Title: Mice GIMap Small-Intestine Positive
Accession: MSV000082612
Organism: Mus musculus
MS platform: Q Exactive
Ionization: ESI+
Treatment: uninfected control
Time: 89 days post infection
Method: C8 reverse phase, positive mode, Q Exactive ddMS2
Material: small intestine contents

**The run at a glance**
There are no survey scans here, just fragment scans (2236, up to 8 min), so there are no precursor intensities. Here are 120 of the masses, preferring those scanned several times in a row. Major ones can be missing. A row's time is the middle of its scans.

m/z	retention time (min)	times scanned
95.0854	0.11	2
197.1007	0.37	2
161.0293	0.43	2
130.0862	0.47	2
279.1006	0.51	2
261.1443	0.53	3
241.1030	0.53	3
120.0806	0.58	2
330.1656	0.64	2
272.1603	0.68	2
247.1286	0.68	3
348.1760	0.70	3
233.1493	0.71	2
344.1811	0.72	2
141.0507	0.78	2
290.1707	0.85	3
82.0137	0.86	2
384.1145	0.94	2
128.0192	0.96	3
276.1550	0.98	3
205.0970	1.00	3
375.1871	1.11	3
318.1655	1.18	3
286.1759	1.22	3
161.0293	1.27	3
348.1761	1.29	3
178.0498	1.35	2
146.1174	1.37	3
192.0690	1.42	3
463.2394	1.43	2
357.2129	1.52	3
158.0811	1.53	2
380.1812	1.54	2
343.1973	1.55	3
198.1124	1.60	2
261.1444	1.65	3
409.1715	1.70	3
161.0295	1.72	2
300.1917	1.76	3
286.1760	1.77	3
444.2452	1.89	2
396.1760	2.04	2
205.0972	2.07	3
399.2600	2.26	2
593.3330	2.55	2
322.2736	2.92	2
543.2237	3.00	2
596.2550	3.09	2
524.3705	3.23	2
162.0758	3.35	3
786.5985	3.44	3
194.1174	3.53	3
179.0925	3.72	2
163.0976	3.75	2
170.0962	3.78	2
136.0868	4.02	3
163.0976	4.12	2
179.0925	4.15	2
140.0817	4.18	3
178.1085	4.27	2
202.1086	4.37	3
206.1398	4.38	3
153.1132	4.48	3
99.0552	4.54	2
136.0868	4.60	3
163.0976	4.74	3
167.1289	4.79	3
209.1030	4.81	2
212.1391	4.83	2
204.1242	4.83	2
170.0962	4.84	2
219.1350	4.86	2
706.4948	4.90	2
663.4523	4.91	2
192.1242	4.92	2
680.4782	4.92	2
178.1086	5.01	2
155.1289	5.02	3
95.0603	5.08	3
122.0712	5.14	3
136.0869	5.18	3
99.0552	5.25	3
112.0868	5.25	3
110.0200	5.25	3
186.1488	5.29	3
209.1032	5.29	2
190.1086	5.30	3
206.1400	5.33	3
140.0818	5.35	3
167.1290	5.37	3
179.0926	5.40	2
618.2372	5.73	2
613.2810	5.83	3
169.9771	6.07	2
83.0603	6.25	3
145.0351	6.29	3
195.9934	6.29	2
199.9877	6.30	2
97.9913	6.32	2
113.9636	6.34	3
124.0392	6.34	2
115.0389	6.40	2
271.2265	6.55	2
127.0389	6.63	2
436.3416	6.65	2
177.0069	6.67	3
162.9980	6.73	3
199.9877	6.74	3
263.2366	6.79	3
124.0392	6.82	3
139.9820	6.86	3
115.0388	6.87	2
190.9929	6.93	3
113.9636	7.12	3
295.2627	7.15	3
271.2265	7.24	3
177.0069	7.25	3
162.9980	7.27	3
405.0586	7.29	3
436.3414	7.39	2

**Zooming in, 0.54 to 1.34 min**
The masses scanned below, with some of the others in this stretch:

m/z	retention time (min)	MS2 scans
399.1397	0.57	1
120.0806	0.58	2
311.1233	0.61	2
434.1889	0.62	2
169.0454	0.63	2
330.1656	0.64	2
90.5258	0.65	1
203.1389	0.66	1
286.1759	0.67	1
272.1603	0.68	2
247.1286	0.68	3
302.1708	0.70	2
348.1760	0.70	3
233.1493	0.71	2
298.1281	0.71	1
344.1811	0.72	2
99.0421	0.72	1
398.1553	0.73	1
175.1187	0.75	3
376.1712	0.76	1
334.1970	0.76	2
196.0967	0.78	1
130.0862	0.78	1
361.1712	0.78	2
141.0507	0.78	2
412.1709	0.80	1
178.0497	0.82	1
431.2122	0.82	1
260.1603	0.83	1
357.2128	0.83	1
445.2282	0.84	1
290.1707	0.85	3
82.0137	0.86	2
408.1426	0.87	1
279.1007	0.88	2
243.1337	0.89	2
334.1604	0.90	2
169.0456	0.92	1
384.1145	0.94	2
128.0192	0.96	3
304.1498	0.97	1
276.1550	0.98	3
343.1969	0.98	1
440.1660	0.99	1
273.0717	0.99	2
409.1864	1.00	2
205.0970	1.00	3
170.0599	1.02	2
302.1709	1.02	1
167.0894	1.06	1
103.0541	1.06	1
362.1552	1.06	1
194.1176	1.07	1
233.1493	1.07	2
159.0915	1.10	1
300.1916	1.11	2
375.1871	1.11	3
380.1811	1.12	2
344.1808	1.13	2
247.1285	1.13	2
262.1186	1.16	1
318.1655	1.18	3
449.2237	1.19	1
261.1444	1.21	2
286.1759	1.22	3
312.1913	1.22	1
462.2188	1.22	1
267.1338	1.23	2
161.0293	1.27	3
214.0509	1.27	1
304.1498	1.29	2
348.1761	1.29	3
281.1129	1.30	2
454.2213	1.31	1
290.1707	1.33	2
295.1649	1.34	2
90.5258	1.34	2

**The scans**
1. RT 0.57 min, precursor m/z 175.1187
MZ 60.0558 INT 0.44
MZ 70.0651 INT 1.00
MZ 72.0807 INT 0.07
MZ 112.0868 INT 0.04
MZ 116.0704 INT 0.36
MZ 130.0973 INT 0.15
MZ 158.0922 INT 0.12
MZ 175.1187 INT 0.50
[M+H]+ of Arginine (C6H14N4O2); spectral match. OC(=O)C(N)CCCNC(=N)N. Class: Organic acids and derivatives > Carboxylic acids and derivatives.
Peak assignments:
175.1187: C6H15N4O2+ precursor
158.0922: C6H12N3O2+ (loss of NH3)
130.0973: C5H12N3O+ (loss of CH3NO)
116.0704: C5H10NO2+ (loss of CH5N3)
112.0868: C5H10N3+ (loss of CH5NO2)
72.0807: C4H10N+ (loss of C2H5N3O2)
70.0651: C4H8N+ (loss of C2H7N3O2)

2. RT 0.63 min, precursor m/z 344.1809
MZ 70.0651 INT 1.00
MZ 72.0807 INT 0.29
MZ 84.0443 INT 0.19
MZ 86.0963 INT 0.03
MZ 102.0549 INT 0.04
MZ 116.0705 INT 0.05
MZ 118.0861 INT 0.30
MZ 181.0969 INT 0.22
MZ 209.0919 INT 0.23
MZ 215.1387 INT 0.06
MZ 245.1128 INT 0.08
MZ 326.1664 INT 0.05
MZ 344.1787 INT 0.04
Ion C15H26N3O6+, likely [M+H]+ of C15H25N3O6; structure open. Estimated probability 0.99.
Ranked candidates for C15H25N3O6 [M+H]+:
Glu-Pro-Val, CC(C)C(NC(=O)C1CCCN1C(=O)C(N)CCC(=O)O)C(=O)O: 0.25
Glu-Val-Pro, CC(C)C(NC(=O)C(N)CCC(=O)O)C(=O)N1CCCC1C(=O)O: 0.12
something else: 0.63
Peak assignments:
344.1787: C15H26N3O6+ precursor
245.1128: C10H17N2O5+ (loss of C5H9NO)
215.1387: C10H19N2O3+ (loss of C5H7NO3)
209.0919: C10H13N2O3+ (loss of C5H13NO3)
181.0969: C9H13N2O2+ (loss of C6H13NO4)
118.0861: C5H12NO2+
116.0705: C5H10NO2+
84.0443: C4H6NO+
72.0807: C4H10N+
70.0651: C4H8N+

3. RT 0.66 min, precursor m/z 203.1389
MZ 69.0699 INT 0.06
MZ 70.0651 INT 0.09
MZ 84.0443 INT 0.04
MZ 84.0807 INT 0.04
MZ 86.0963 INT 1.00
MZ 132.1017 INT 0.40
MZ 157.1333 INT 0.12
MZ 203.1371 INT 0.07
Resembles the [M+H]+ spectrum of Gly-Ile (CCC(C)C(NC(=O)CN)C(=O)O, m/z 189.1234); the precursor differs by +CH2. So [M+H]+ of C9H18N2O3. Probably one more CH2 (methylated form or homolog); the site is not known. Treat the relationship as a lead only.
Peak assignments:
203.1371: C9H19N2O3+ precursor
157.1333: C8H17N2O+ (loss of CH2O2)
132.1017: C6H14NO2+ (loss of C3H5NO)
86.0963: C5H12N+ (loss of C4H7NO3)
84.0807: C5H10N+ (loss of C4H9NO3)
84.0443: C4H6NO+ (loss of C5H13NO2)
70.0651: C4H8N+ (loss of C5H11NO3)
69.0699: C5H9+ (loss of C4H10N2O3)

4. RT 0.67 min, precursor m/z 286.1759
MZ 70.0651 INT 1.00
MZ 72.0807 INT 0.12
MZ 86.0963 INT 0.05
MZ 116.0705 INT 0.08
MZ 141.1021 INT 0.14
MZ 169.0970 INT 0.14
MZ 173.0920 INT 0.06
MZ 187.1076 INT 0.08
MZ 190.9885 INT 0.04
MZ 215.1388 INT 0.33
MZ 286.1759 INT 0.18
[M+H]+ of C13H23N3O4; a weak lead is Ala-Pro-Val, CC(N)C(=O)N1CCCC1C(=O)NC(C(=O)O)C(C)C or something close to it. Estimated probability 0.64.
Peak assignments:
286.1759: C13H24N3O4+ precursor
215.1388: C10H19N2O3+ (loss of C3H5NO)
187.1076: C8H15N2O3+ (loss of C5H9NO)
173.0920: C7H13N2O3+ (loss of C6H11NO)
169.0970: C8H13N2O2+ (loss of C5H11NO2)
141.1021: C7H13N2O+ (loss of C6H11NO3)
116.0705: C5H10NO2+ (loss of C8H14N2O2)
86.0963: C5H12N+
72.0807: C4H10N+
70.0651: C4H8N+

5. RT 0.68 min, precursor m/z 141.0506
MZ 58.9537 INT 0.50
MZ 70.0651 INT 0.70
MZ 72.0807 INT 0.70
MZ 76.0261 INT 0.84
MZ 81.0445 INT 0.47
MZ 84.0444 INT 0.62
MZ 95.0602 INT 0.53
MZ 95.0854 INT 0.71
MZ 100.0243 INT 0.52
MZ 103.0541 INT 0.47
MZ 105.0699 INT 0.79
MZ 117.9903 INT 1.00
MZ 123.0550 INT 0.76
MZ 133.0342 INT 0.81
No confident formula. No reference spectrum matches.

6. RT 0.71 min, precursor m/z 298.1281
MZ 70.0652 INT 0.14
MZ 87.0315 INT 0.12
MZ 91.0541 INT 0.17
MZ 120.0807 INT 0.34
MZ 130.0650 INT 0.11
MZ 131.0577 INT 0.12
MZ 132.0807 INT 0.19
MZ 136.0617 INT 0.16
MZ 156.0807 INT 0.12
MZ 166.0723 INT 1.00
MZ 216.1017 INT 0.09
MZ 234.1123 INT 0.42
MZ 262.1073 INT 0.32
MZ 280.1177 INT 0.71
Ion C14H20NO6+, likely [M+H]+ of C14H19NO6; structure open. Estimated probability 0.96. Likely class: Carboxylic acids and derivatives.
Ranked candidates for C14H19NO6 [M+H]+:
O=C(O)C(Cc1ccccc1)NCC(=O)C(O)C(O)CO: 0.17
O=C(O)C(Cc1ccccc1)NCC1(O)OCC(O)C1O: 0.14
something else: 0.69
Peak assignments:
280.1177: C14H18NO5+ (loss of H2O)
262.1073: C14H16NO4+ (loss of 2 H2O)
234.1123: C13H16NO3+ (loss of CH2O2 + H2O)
216.1017: C13H14NO2+
156.0807: C11H10N+
132.0807: C9H10N+ (loss of C5H10O6)
130.0650: C9H8N+ (loss of C5H12O6)
120.0807: C8H10N+ (loss of C6H10O6)
91.0541: C7H7+
70.0652: C4H8N+

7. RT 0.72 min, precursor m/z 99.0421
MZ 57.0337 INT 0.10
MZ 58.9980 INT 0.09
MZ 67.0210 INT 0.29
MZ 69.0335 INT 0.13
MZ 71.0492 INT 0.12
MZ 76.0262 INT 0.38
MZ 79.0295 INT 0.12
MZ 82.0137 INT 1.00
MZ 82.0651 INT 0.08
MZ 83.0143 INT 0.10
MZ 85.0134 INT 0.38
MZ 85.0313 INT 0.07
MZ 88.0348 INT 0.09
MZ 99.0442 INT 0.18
Best ion formula, uncertain: C5H7O2+.

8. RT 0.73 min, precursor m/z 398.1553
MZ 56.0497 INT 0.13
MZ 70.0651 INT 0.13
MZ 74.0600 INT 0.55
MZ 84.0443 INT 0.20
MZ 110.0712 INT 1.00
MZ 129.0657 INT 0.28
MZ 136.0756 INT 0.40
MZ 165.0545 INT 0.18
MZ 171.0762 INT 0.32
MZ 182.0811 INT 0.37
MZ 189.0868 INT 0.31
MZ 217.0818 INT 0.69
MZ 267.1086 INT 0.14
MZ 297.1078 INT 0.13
[M+H]+ of C17H23N3O8; a weak lead is Thr-Asp-Tyr, CC(O)C(N)C(=O)NC(CC(=O)O)C(=O)NC(Cc1ccc(O)cc1)C(=O)O or something close to it. Estimated probability 0.56. Likely class: Polypeptides.
Peak assignments:
297.1078: C13H17N2O6+ (loss of C4H7NO2)
217.0818: C8H13N2O5+ (loss of C9H11NO3)
189.0868: C7H13N2O4+
182.0811: C9H12NO3+
171.0762: C7H11N2O3+
165.0545: C9H9O3+
136.0756: C8H10NO+
129.0657: C5H9N2O2+
110.0712: C5H8N3+
84.0443: C4H6NO+
74.0600: C3H8NO+
70.0651: C4H8N+
56.0497: C3H6N+

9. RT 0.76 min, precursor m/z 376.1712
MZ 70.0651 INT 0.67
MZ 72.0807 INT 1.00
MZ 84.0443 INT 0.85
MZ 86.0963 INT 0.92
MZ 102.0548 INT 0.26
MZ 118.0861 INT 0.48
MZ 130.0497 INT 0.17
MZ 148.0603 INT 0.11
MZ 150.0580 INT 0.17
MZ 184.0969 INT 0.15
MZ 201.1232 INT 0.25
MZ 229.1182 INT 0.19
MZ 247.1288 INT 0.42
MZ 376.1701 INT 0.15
Ion C15H26N3O8+, likely [M+H]+ of C15H25N3O8; structure open. Estimated probability 0.96.
Ranked candidates for C15H25N3O8 [M+H]+:
Glu-Glu-Val, CC(C)C(NC(=O)C(CCC(=O)O)NC(=O)C(N)CCC(=O)O)C(=O)O: 0.06
CC(C)C(NC(=O)C(CCC(=O)O)NC(=O)CCC(N)C(=O)O)C(=O)O (in silico): 0.04
CC(C)C(NC(=O)CCC(N)C(=O)O)C(=O)NC(CCC(=O)O)C(=O)O (in silico): 0.03
something else: 0.87
Peak assignments:
376.1701: C15H26N3O8+ precursor
247.1288: C10H19N2O5+ (loss of C5H7NO3)
229.1182: C10H17N2O4+ (loss of C5H9NO4)
201.1232: C9H17N2O3+ (loss of C6H9NO5)
184.0969: C9H14NO3+ (loss of C6H12N2O5)
148.0603: C5H10NO4+
130.0497: C5H8NO3+
118.0861: C5H12NO2+
102.0548: C4H8NO2+
86.0963: C5H12N+
84.0443: C4H6NO+
72.0807: C4H10N+
70.0651: C4H8N+

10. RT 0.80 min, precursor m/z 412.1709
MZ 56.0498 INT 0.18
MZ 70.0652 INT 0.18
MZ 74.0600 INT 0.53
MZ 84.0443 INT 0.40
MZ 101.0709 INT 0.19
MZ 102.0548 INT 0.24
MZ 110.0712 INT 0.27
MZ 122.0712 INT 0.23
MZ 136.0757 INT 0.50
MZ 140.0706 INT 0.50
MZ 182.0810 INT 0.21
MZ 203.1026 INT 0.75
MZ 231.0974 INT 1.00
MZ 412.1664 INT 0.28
[M+H]+ of C18H25N3O8; a weak lead is Thr-Glu-Tyr, CC(O)C(N)C(=O)NC(CCC(=O)O)C(=O)NC(Cc1ccc(O)cc1)C(=O)O or something close to it. Estimated probability 0.52.
Ranked candidates for C18H25N3O8 [M+H]+:
Thr-Glu-Tyr, CC(O)C(N)C(=O)NC(CCC(=O)O)C(=O)NC(Cc1ccc(O)cc1)C(=O)O: 0.40
Glu-Thr-Tyr, CC(O)C(NC(=O)C(N)CCC(=O)O)C(=O)NC(Cc1ccc(O)cc1)C(=O)O: 0.04
something else: 0.56
Peak assignments:
412.1664: C18H26N3O8+ precursor
231.0974: C9H15N2O5+ (loss of C9H11NO3)
203.1026: C8H15N2O4+
182.0810: C9H12NO3+
140.0706: C7H10NO2+
136.0757: C8H10NO+
122.0712: C6H8N3+
110.0712: C5H8N3+
102.0548: C4H8NO2+
101.0709: C4H9N2O+
84.0443: C4H6NO+
74.0600: C3H8NO+
70.0652: C4H8N+
56.0498: C3H6N+

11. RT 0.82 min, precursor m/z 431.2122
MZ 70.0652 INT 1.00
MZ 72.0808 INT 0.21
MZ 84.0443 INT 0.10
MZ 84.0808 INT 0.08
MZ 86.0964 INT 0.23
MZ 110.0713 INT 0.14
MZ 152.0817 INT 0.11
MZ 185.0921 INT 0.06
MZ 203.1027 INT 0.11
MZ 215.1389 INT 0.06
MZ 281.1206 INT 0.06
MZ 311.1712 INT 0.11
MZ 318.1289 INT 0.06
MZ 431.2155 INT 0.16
Ion C18H31N4O8+, likely [M+H]+ of C18H30N4O8; structure open. Estimated probability 0.76.
Peak assignments:
431.2155: C18H31N4O8+ precursor
318.1289: C12H20N3O7+ (loss of C6H11NO)
311.1712: C14H23N4O4+ (loss of C4H8O4)
215.1389: C10H19N2O3+
203.1027: C8H15N2O4+
185.0921: C8H13N2O3+
152.0817: C7H10N3O+
110.0713: C5H8N3+
86.0964: C5H12N+
84.0808: C5H10N+
84.0443: C4H6NO+
72.0808: C4H10N+
70.0652: C4H8N+

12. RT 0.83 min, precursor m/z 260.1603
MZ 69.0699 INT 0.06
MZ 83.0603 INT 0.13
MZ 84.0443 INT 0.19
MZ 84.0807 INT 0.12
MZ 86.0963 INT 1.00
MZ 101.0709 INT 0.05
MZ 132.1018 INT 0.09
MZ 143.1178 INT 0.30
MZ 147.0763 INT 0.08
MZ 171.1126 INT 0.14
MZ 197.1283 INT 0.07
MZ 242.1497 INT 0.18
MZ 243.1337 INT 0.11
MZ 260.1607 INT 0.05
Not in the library, but it fragments like Leu-Glu (CC(C)CC(N)C(=O)NC(CCC(=O)O)C(=O)O) offset by -0.9840 = +HN -O. Likely C11H21N3O4, observed as [M+H]+. The scaffold is a hypothesis.
Peak assignments:
260.1607: C11H22N3O4+ precursor
243.1337: C11H19N2O4+ (loss of NH3)
242.1497: C11H20N3O3+ (loss of H2O)
171.1126: C8H15N2O2+ (loss of C3H7NO2)
147.0763: C5H11N2O3+ (loss of C6H11NO)
143.1178: C7H15N2O+ (loss of C4H7NO3)
101.0709: C4H9N2O+ (loss of C7H13NO3)
86.0963: C5H12N+ (loss of C6H10N2O4)
84.0807: C5H10N+ (loss of C6H12N2O4)
84.0443: C4H6NO+ (loss of C7H16N2O3)
83.0603: C4H7N2+ (loss of C7H15NO4)
69.0699: C5H9+ (loss of C6H13N3O4)

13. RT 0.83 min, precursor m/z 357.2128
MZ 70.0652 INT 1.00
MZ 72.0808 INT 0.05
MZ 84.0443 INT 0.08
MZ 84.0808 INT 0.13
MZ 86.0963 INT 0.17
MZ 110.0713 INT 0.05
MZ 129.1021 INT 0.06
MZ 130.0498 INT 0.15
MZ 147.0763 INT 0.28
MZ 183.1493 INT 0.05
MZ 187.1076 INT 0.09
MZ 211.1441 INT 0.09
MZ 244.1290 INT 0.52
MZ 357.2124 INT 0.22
Ion C16H29N4O5+, likely [M+H]+ of C16H28N4O5; structure open. Estimated probability 0.99.
Ranked candidates for C16H28N4O5 [M+H]+:
Leu-Pro-Gln, CC(C)CC(N)C(=O)N1CCCC1C(=O)NC(CCC(N)=O)C(=O)O: 0.24
Ile-Pro-Gln, CCC(C)C(N)C(=O)N1CCCC1C(=O)NC(CCC(N)=O)C(=O)O: 0.15
something else: 0.61
Peak assignments:
357.2124: C16H29N4O5+ precursor
244.1290: C10H18N3O4+ (loss of C6H11NO)
211.1441: C11H19N2O2+ (loss of C5H10N2O3)
187.1076: C8H15N2O3+ (loss of C8H14N2O2)
183.1493: C10H19N2O+ (loss of C6H10N2O4)
147.0763: C5H11N2O3+
130.0498: C5H8NO3+
129.1021: C6H13N2O+
110.0713: C5H8N3+
86.0963: C5H12N+
84.0808: C5H10N+
84.0443: C4H6NO+
72.0808: C4H10N+
70.0652: C4H8N+

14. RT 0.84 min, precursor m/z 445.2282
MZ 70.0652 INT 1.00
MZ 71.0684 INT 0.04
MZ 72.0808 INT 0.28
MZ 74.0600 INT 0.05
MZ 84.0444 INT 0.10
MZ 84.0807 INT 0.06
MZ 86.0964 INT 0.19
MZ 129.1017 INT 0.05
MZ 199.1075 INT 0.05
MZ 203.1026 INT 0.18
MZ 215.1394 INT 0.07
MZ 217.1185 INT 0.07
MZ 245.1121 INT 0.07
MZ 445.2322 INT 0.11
Best ion formula, uncertain: C19H33N4O8+. Estimated probability 0.76.
Peak assignments:
445.2322: C19H33N4O8+ precursor
245.1121: C10H17N2O5+
217.1185: C9H17N2O4+
215.1394: C10H19N2O3+
203.1026: C8H15N2O4+
199.1075: C9H15N2O3+
129.1017: C6H13N2O+
86.0964: C5H12N+
84.0807: C5H10N+
84.0444: C4H6NO+
74.0600: C3H8NO+
72.0808: C4H10N+
70.0652: C4H8N+

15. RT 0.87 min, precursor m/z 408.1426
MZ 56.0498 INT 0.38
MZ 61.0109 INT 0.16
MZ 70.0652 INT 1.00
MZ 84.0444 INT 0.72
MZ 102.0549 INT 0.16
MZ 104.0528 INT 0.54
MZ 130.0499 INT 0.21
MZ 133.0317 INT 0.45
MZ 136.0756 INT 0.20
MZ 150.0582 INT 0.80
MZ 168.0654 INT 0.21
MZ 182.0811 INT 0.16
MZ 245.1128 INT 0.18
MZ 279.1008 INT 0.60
Ion C15H26N3O8S+, likely [M+H]+ of C15H25N3O8S; structure open. Estimated probability 0.95.
Ranked candidates for C15H25N3O8S [M+H]+:
Glu-Glu-Met, CSCCC(NC(=O)C(CCC(=O)O)NC(=O)C(N)CCC(=O)O)C(=O)O: 0.51
something else: 0.49
Peak assignments:
279.1008: C10H19N2O5S+ (loss of C5H7NO3)
245.1128: C10H17N2O5+ (loss of C5H9NO3S)
182.0811: C9H12NO3+
168.0654: C8H10NO3+
150.0582: C5H12NO2S+
136.0756: C8H10NO+
133.0317: C5H9O2S+
130.0499: C5H8NO3+
104.0528: C4H10NS+
102.0549: C4H8NO2+
84.0444: C4H6NO+
70.0652: C4H8N+
61.0109: C2H5S+
56.0498: C3H6N+

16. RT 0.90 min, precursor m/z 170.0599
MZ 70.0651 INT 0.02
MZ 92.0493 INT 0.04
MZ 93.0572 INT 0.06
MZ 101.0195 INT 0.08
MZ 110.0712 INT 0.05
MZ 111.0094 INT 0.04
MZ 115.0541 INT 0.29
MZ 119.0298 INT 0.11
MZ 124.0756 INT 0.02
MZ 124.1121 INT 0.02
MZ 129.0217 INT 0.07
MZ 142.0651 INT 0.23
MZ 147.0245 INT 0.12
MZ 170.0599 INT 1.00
The ion is C11H8NO+. Estimated probability 1.00.
Ranked candidates for C11H9NO2 [M+H-H2O]+:
3-amino-2-naphthoic acid, Nc1cc2ccccc2cc1C(=O)O: 0.32
Indoleacrylic acid, O=C(O)C=Cc1c[nH]c2ccccc12: 0.06
something else: 0.62
Peak assignments:
170.0599: C11H8NO+ precursor
142.0651: C10H8N+ (loss of CO)
115.0541: C9H7+ (loss of C2HNO)

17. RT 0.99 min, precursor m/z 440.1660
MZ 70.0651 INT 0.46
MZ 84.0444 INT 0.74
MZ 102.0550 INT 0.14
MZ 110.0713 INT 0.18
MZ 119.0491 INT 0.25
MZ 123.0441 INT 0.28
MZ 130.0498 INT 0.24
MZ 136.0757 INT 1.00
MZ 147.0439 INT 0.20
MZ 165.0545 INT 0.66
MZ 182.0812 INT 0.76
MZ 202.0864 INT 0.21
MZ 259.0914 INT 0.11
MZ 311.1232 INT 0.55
Ion C19H26N3O9+, likely [M+H]+ of C19H25N3O9; structure open. Estimated probability 0.96. Likely class: Carboxylic acids and derivatives.
Ranked candidates for C19H25N3O9 [M+H]+:
NC(CCC(=O)NC(CCC(=O)NC(Cc1ccc(O)cc1)C(=O)O)C(=O)O)C(=O)O (in silico): 0.15
NC(CCC(=O)NC(CCC(=O)O)C(=O)NC(Cc1ccc(O)cc1)C(=O)O)C(=O)O (in silico): 0.03
something else: 0.82
Peak assignments:
311.1232: C14H19N2O6+ (loss of C5H7NO3)
259.0914: C10H15N2O6+ (loss of C9H11NO3)
202.0864: C12H12NO2+
182.0812: C9H12NO3+
165.0545: C9H9O3+
147.0439: C9H7O2+
136.0757: C8H10NO+
130.0498: C5H8NO3+
123.0441: C7H7O2+
119.0491: C8H7O+
110.0713: C5H8N3+
102.0550: C4H8NO2+
84.0444: C4H6NO+
70.0651: C4H8N+

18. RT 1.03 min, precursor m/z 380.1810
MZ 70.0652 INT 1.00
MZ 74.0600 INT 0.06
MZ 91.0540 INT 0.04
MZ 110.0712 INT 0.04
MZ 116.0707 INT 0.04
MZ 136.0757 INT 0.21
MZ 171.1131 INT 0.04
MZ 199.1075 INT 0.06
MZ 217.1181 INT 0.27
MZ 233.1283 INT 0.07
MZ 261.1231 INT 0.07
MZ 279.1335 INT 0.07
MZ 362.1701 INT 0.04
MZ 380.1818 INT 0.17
Ion C18H26N3O6+, likely [M+H]+ of C18H25N3O6; structure open. Estimated probability 1.00.
Ranked candidates for C18H25N3O6 [M+H]+:
Tyr-Pro-Thr, CC(O)C(NC(=O)C1CCCN1C(=O)C(N)Cc1ccc(O)cc1)C(=O)O: 0.49
Thr-Pro-Tyr, CC(O)C(N)C(=O)N1CCCC1C(=O)NC(Cc1ccc(O)cc1)C(=O)O: 0.04
something else: 0.47
Peak assignments:
380.1818: C18H26N3O6+ precursor
279.1335: C14H19N2O4+ (loss of C4H7NO2)
261.1231: C14H17N2O3+ (loss of C4H9NO3)
233.1283: C13H17N2O2+ (loss of C5H9NO4)
217.1181: C9H17N2O4+ (loss of C9H9NO2)
199.1075: C9H15N2O3+ (loss of C9H11NO3)
171.1131: C8H15N2O2+
136.0757: C8H10NO+
116.0707: C5H10NO2+
110.0712: C5H8N3+
74.0600: C3H8NO+
70.0652: C4H8N+

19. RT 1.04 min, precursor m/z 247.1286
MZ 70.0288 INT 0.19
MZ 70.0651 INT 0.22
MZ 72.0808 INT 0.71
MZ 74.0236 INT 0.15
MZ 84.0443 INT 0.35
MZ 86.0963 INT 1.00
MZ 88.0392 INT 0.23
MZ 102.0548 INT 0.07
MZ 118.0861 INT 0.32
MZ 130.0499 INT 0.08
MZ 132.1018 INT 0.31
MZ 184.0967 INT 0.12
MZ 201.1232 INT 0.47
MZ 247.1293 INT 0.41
Ion C10H19N2O5+, likely [M+H]+ of C10H18N2O5; structure open. Estimated probability 0.98. Likely class: Carboxylic acids and derivatives.
Ranked candidates for C10H18N2O5 [M+H]+:
gamma-glutamylvaline, CC(C)C(NC(=O)CCC(N)C(=O)O)C(=O)O: 0.25
H-glu-val-oh, CC(C)C(NC(=O)C(N)CCC(=O)O)C(=O)O: 0.07
Asp-Ile, CCC(C)C(NC(=O)C(N)CC(=O)O)C(=O)O: 0.05
2-amino-5-[[(1S)-1-carboxybutyl]amino]-5-oxopentanoic acid, CCCC(NC(=O)CCC(N)C(=O)O)C(=O)O: 0.04
something else: 0.59
Peak assignments:
247.1293: C10H19N2O5+ precursor
201.1232: C9H17N2O3+ (loss of CH2O2)
184.0967: C9H14NO3+ (loss of CH5NO2)
132.1018: C6H14NO2+ (loss of C4H5NO3)
130.0499: C5H8NO3+ (loss of C5H11NO2)
118.0861: C5H12NO2+ (loss of C5H7NO3)
102.0548: C4H8NO2+ (loss of C6H11NO3)
88.0392: C3H6NO2+ (loss of C7H13NO3)
86.0963: C5H12N+ (loss of C5H7NO5)
84.0443: C4H6NO+ (loss of C6H13NO4)
74.0236: C2H4NO2+ (loss of C8H15NO3)
72.0808: C4H10N+ (loss of C6H9NO5)
70.0651: C4H8N+ (loss of C6H11NO5)
70.0288: C3H4NO+ (loss of C7H15NO4)

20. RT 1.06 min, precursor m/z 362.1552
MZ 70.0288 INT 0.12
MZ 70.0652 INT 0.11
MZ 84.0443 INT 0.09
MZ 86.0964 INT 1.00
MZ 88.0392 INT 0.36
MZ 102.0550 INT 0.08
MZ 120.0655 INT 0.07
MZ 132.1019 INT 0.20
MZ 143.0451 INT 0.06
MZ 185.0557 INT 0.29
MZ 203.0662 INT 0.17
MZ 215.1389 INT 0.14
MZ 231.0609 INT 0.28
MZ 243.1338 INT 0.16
Ion C14H24N3O8+, likely [M+H]+ of C14H23N3O8; structure open. Estimated probability 0.96.
Ranked candidates for C14H23N3O8 [M+H]+:
Asp-Asp-Ile, CCC(C)C(NC(=O)C(CC(=O)O)NC(=O)C(N)CC(=O)O)C(=O)O: 0.12
Asp-Asp-Leu, CC(C)CC(NC(=O)C(CC(=O)O)NC(=O)C(N)CC(=O)O)C(=O)O: 0.11
something else: 0.77
Peak assignments:
243.1338: C11H19N2O4+ (loss of C3H5NO4)
231.0609: C8H11N2O6+ (loss of C6H13NO2)
215.1389: C10H19N2O3+ (loss of C4H5NO5)
203.0662: C7H11N2O5+ (loss of C7H13NO3)
185.0557: C7H9N2O4+ (loss of C7H15NO4)
143.0451: C5H7N2O3+
132.1019: C6H14NO2+
120.0655: C4H10NO3+
102.0550: C4H8NO2+
88.0392: C3H6NO2+
86.0964: C5H12N+
84.0443: C4H6NO+
70.0652: C4H8N+
70.0288: C3H4NO+

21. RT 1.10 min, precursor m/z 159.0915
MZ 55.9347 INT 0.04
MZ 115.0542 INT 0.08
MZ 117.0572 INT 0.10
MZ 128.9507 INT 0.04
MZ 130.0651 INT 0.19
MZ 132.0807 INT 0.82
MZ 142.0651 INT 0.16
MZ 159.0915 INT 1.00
The ion is C10H11N2+. May be an in-source fragment. Estimated probability 1.00.
Peak assignments:
159.0915: C10H11N2+ precursor
142.0651: C10H8N+ (loss of NH3)
132.0807: C9H10N+ (loss of HCN)
130.0651: C9H8N+ (loss of CH3N)
117.0572: C8H7N+•
115.0542: C9H7+ (loss of CH4N2)

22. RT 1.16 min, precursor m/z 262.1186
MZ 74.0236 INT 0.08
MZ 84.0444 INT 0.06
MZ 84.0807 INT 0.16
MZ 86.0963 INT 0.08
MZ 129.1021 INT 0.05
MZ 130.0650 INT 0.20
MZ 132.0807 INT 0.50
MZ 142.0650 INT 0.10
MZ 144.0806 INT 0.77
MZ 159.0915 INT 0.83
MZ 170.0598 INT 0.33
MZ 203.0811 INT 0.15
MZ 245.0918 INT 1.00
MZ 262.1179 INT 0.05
Putatively Trp-gly (C13H15N3O3, [M+H]+): NC(Cc1c[nH]c2ccccc12)C(=O)NCC(=O)O. Belongs to Organic acids and derivatives > Carboxylic acids and derivatives.
Peak assignments:
262.1179: C13H16N3O3+ precursor
245.0918: C13H13N2O3+ (loss of NH3)
203.0811: C11H11N2O2+ (loss of C2H5NO)
170.0598: C11H8NO+ (loss of C2H8N2O2)
159.0915: C10H11N2+ tryptophan immonium
144.0806: C10H10N+ (loss of C3H6N2O3)
142.0650: C10H8N+ (loss of C3H8N2O3)
132.0807: C9H10N+ (loss of C4H6N2O3)
130.0650: C9H8N+ indolylmethyl (quinolinium)
74.0236: C2H4NO2+ (loss of C11H12N2O)

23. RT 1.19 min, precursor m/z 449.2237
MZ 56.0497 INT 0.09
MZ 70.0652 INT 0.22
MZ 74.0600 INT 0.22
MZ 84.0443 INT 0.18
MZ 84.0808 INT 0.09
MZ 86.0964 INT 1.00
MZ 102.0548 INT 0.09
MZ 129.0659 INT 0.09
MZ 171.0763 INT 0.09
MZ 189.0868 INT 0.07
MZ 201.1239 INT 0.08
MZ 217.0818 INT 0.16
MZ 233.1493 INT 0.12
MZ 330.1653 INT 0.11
Ion C18H33N4O9+, likely [M+H]+ of C18H32N4O9; structure open. Estimated probability 0.96.
Peak assignments:
330.1653: C14H24N3O6+ (loss of C4H9NO3)
233.1493: C10H21N2O4+
217.0818: C8H13N2O5+
201.1239: C9H17N2O3+
189.0868: C7H13N2O4+
171.0763: C7H11N2O3+
129.0659: C5H9N2O2+
102.0548: C4H8NO2+
86.0964: C5H12N+
84.0808: C5H10N+
84.0443: C4H6NO+
74.0600: C3H8NO+
70.0652: C4H8N+
56.0497: C3H6N+

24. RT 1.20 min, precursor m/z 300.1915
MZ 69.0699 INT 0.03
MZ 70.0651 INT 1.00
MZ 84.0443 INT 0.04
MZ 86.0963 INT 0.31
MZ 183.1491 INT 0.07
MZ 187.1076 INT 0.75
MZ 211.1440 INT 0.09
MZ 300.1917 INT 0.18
Ion C14H26N3O4+, likely [M+H]+ of C14H25N3O4; structure open. Estimated probability 1.00. Likely class: Carboxylic acids and derivatives.
Ranked candidates for C14H25N3O4 [M+H]+:
Ile-Pro-Ala, CCC(C)C(N)C(=O)N1CCCC1C(=O)NC(C)C(=O)O: 0.16
Leu-Pro-Ala, CC(C)CC(N)C(=O)N1CCCC1C(=O)NC(C)C(=O)O: 0.11
something else: 0.73
Peak assignments:
300.1917: C14H26N3O4+ precursor
211.1440: C11H19N2O2+ (loss of C3H7NO2)
187.1076: C8H15N2O3+ (loss of C6H11NO)
183.1491: C10H19N2O+ (loss of C4H7NO3)
86.0963: C5H12N+
70.0651: C4H8N+

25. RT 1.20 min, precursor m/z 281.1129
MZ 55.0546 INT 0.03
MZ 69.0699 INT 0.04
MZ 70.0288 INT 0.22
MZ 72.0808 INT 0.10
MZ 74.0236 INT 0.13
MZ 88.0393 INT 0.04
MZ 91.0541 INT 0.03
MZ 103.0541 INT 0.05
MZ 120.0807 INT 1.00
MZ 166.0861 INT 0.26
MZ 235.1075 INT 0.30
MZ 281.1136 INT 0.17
Tentative: Asp-Phe (C13H16N2O5, [M+H]+), NC(CC(=O)O)C(O)=NC(Cc1ccccc1)C(=O)O, or a close isomer. Class: Carboxylic acids and derivatives.
Peak assignments:
281.1136: C13H17N2O5+ precursor
235.1075: C12H15N2O3+ (loss of CH2O2)
166.0861: C9H12NO2+ (loss of C4H5NO3)
120.0807: C8H10N+ (loss of C5H7NO5)
103.0541: C8H7+ (loss of C5H10N2O5)
91.0541: C7H7+ (loss of C6H10N2O5)
88.0393: C3H6NO2+ (loss of C10H11NO3)
70.0288: C3H4NO+

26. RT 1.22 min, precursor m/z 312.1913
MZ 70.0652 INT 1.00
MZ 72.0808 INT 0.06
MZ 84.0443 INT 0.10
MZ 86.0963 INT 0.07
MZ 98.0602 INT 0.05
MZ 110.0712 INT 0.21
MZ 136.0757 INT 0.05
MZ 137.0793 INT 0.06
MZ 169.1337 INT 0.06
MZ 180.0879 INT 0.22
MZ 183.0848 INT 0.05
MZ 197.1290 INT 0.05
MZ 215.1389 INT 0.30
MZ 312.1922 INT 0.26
Ion C15H26N3O4+, likely [M+H]+ of C15H25N3O4; structure open. This scan alone may not settle the call. Estimated probability 0.93.
Peak assignments:
312.1922: C15H26N3O4+ precursor
215.1389: C10H19N2O3+ (loss of C5H7NO)
197.1290: C10H17N2O2+ (loss of C5H9NO2)
169.1337: C9H17N2O+ (loss of C6H9NO3)
136.0757: C8H10NO+ (loss of C7H16N2O3)
110.0712: C5H8N3+
98.0602: C5H8NO+
86.0963: C5H12N+
84.0443: C4H6NO+
72.0808: C4H10N+
70.0652: C4H8N+

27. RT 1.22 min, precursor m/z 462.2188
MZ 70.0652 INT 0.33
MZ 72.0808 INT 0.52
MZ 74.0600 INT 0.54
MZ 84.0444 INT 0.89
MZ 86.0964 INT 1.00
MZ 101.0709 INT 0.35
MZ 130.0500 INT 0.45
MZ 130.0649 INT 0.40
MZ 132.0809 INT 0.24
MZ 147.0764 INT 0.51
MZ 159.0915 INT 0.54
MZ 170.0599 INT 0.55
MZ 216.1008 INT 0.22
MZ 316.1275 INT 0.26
Ion C18H32N5O9+, likely [M+H]+ of C18H31N5O9; structure open. Estimated probability 0.90. Likely class: Polypeptides.
Peak assignments:
170.0599: C11H8NO+
159.0915: C10H11N2+
147.0764: C5H11N2O3+
132.0809: C9H10N+
130.0649: C9H8N+
130.0500: C5H8NO3+
101.0709: C4H9N2O+
86.0964: C5H12N+
84.0444: C4H6NO+
74.0600: C3H8NO+
72.0808: C4H10N+
70.0652: C4H8N+

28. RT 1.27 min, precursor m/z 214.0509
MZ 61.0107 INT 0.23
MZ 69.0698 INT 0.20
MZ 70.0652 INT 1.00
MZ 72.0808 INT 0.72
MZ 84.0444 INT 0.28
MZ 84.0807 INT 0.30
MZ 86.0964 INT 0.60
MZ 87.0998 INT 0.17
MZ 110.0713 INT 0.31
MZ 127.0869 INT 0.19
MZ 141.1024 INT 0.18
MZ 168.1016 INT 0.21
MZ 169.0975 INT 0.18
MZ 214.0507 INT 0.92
[M+Na]+ of C7H13NO3S, probably N-acetyl-dl-methionine, CSCCC(NC(C)=O)C(=O)O. Estimated probability 0.79. Likely class: Carboxylic acids and derivatives. Another ion of the same compound would help confirm this.
Peak assignments:
214.0507: C7H13NNaO3S+ precursor
86.0964: C5H12N+ (loss of C2HNaO3S)
84.0807: C5H10N+ (loss of C2H3NaO3S)
84.0444: C4H6NO+ (loss of C3H7NaO2S)
72.0808: C4H10N+ (loss of C3H3NaO3S)
70.0652: C4H8N+ (loss of C3H5NaO3S)
69.0698: C5H9+ (loss of C2H4NNaO3S)
61.0107: C2H5S+ (loss of C5H8NNaO3)

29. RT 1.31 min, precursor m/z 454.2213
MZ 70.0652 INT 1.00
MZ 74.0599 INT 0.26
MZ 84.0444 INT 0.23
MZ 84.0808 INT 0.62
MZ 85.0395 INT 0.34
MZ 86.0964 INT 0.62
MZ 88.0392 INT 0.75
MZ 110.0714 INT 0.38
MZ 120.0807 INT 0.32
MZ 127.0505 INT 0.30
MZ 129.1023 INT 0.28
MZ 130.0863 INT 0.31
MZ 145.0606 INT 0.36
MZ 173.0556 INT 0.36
By mass alone: 173.0556 C6H9N2O4+, 145.0606 C5H9N2O3+, 130.0863 C6H12NO2+, 129.1023 C6H13N2O+, 127.0505 C5H7N2O2+, 120.0807 C8H10N+, 110.0714 C5H8N3+, 88.0392 C3H6NO2+, 86.0964 C5H12N+, 85.0395 C3H5N2O+, 84.0808 C5H10N+, 84.0444 C4H6NO+, 74.0599 C3H8NO+, 70.0652 C4H8N+. Often a marker: 120.0807 (phenylalanine immonium), 110.0714 (histidine immonium), 86.0964 (leucine or isoleucine immonium); isomers are possible. Ranked ion formulas (unconfirmed): C18H36N3O8S+, score 0.08. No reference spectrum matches.

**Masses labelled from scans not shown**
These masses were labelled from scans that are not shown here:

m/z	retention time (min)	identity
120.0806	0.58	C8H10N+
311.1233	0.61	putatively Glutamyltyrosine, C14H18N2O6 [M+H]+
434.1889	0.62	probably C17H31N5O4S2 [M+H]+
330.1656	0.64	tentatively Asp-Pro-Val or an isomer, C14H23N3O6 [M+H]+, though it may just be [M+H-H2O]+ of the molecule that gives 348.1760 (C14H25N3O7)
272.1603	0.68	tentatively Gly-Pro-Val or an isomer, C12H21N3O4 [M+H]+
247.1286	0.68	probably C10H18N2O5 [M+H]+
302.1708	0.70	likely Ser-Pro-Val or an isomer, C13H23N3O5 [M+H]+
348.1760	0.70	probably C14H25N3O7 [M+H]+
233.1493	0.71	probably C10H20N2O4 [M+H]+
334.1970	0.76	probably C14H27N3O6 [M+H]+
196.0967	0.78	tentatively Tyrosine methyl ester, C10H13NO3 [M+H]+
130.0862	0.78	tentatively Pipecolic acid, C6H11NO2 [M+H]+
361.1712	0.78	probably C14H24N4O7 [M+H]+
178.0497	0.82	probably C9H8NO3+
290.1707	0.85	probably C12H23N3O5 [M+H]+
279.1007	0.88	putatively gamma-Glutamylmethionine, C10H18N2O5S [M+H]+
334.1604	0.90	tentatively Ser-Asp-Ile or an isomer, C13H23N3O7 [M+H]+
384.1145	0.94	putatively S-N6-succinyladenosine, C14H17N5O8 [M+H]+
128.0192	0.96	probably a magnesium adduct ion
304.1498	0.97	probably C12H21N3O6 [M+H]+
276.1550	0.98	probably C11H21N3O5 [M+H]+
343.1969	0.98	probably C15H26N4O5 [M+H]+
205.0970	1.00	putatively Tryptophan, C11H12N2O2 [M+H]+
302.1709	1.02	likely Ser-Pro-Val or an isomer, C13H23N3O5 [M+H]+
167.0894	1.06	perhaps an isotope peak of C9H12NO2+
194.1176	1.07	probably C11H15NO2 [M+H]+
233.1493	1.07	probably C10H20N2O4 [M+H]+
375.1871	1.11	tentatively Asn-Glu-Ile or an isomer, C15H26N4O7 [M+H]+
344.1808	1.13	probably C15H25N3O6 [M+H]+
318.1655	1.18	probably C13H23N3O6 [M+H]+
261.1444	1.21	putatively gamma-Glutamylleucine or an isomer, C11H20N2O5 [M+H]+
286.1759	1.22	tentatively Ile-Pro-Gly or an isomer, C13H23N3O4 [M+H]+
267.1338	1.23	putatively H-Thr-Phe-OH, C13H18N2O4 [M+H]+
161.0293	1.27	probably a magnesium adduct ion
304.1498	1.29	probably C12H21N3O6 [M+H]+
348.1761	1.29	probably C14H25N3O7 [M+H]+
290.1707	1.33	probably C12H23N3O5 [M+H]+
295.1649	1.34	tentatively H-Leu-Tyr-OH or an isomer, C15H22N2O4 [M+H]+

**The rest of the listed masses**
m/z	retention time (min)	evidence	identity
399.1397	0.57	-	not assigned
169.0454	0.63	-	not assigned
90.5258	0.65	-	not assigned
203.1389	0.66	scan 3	probably C9H18N2O3 [M+H]+
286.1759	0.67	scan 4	tentatively Ala-Pro-Val or an isomer, C13H23N3O4 [M+H]+
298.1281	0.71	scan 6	probably C14H19NO6 [M+H]+
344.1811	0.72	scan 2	probably C15H25N3O6 [M+H]+
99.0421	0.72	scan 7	tentatively C5H7O2+
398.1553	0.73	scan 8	tentatively Thr-Asp-Tyr or an isomer, C17H23N3O8 [M+H]+
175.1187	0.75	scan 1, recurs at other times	putatively Arginine, C6H14N4O2 [M+H]+ (perhaps background, or a peak's tail)
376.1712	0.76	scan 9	probably C15H25N3O8 [M+H]+
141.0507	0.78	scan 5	not assigned
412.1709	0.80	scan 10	tentatively Thr-Glu-Tyr or an isomer, C18H25N3O8 [M+H]+
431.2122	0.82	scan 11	probably C18H30N4O8 [M+H]+
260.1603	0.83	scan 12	probably C11H21N3O4 [M+H]+
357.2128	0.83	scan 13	probably C16H28N4O5 [M+H]+
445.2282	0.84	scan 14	tentatively C19H33N4O8+
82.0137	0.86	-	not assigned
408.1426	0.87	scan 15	probably C15H25N3O8S [M+H]+
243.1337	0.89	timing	probably [M+H-NH3]+ of the molecule that gives 260.1603 (C11H21N3O4)
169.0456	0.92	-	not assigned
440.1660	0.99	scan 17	probably C19H25N3O9 [M+H]+
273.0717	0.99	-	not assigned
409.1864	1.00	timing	probably [2M+H]+ of the molecule that gives 205.0970 (putatively Tryptophan)
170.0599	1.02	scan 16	C11H8NO+
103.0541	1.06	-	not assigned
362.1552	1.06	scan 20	probably C14H23N3O8 [M+H]+
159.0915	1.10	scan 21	C10H11N2+
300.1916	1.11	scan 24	probably C14H25N3O4 [M+H]+
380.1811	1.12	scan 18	probably C18H25N3O6 [M+H]+
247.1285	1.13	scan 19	probably C10H18N2O5 [M+H]+
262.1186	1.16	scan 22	putatively Trp-gly, C13H15N3O3 [M+H]+
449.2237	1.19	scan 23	probably C18H32N4O9 [M+H]+
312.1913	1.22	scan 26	probably C15H25N3O4 [M+H]+
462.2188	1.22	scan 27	probably C18H31N5O9 [M+H]+
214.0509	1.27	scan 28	likely N-acetyl-dl-methionine, C7H13NO3S [M+Na]+
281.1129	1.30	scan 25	tentatively Asp-Phe or an isomer, C13H16N2O5 [M+H]+
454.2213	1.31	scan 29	not assigned
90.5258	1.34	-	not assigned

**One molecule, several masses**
- At 0.83 min, 2 masses probably come from one molecule, C11H21N3O4: 260.1603 [M+H]+ and 243.1337 [M+H-NH3]+.
- At 1.00 min, 2 masses probably come from one molecule, putatively Tryptophan (C11H12N2O2): 205.0970 [M+H]+ and 409.1864 [2M+H]+.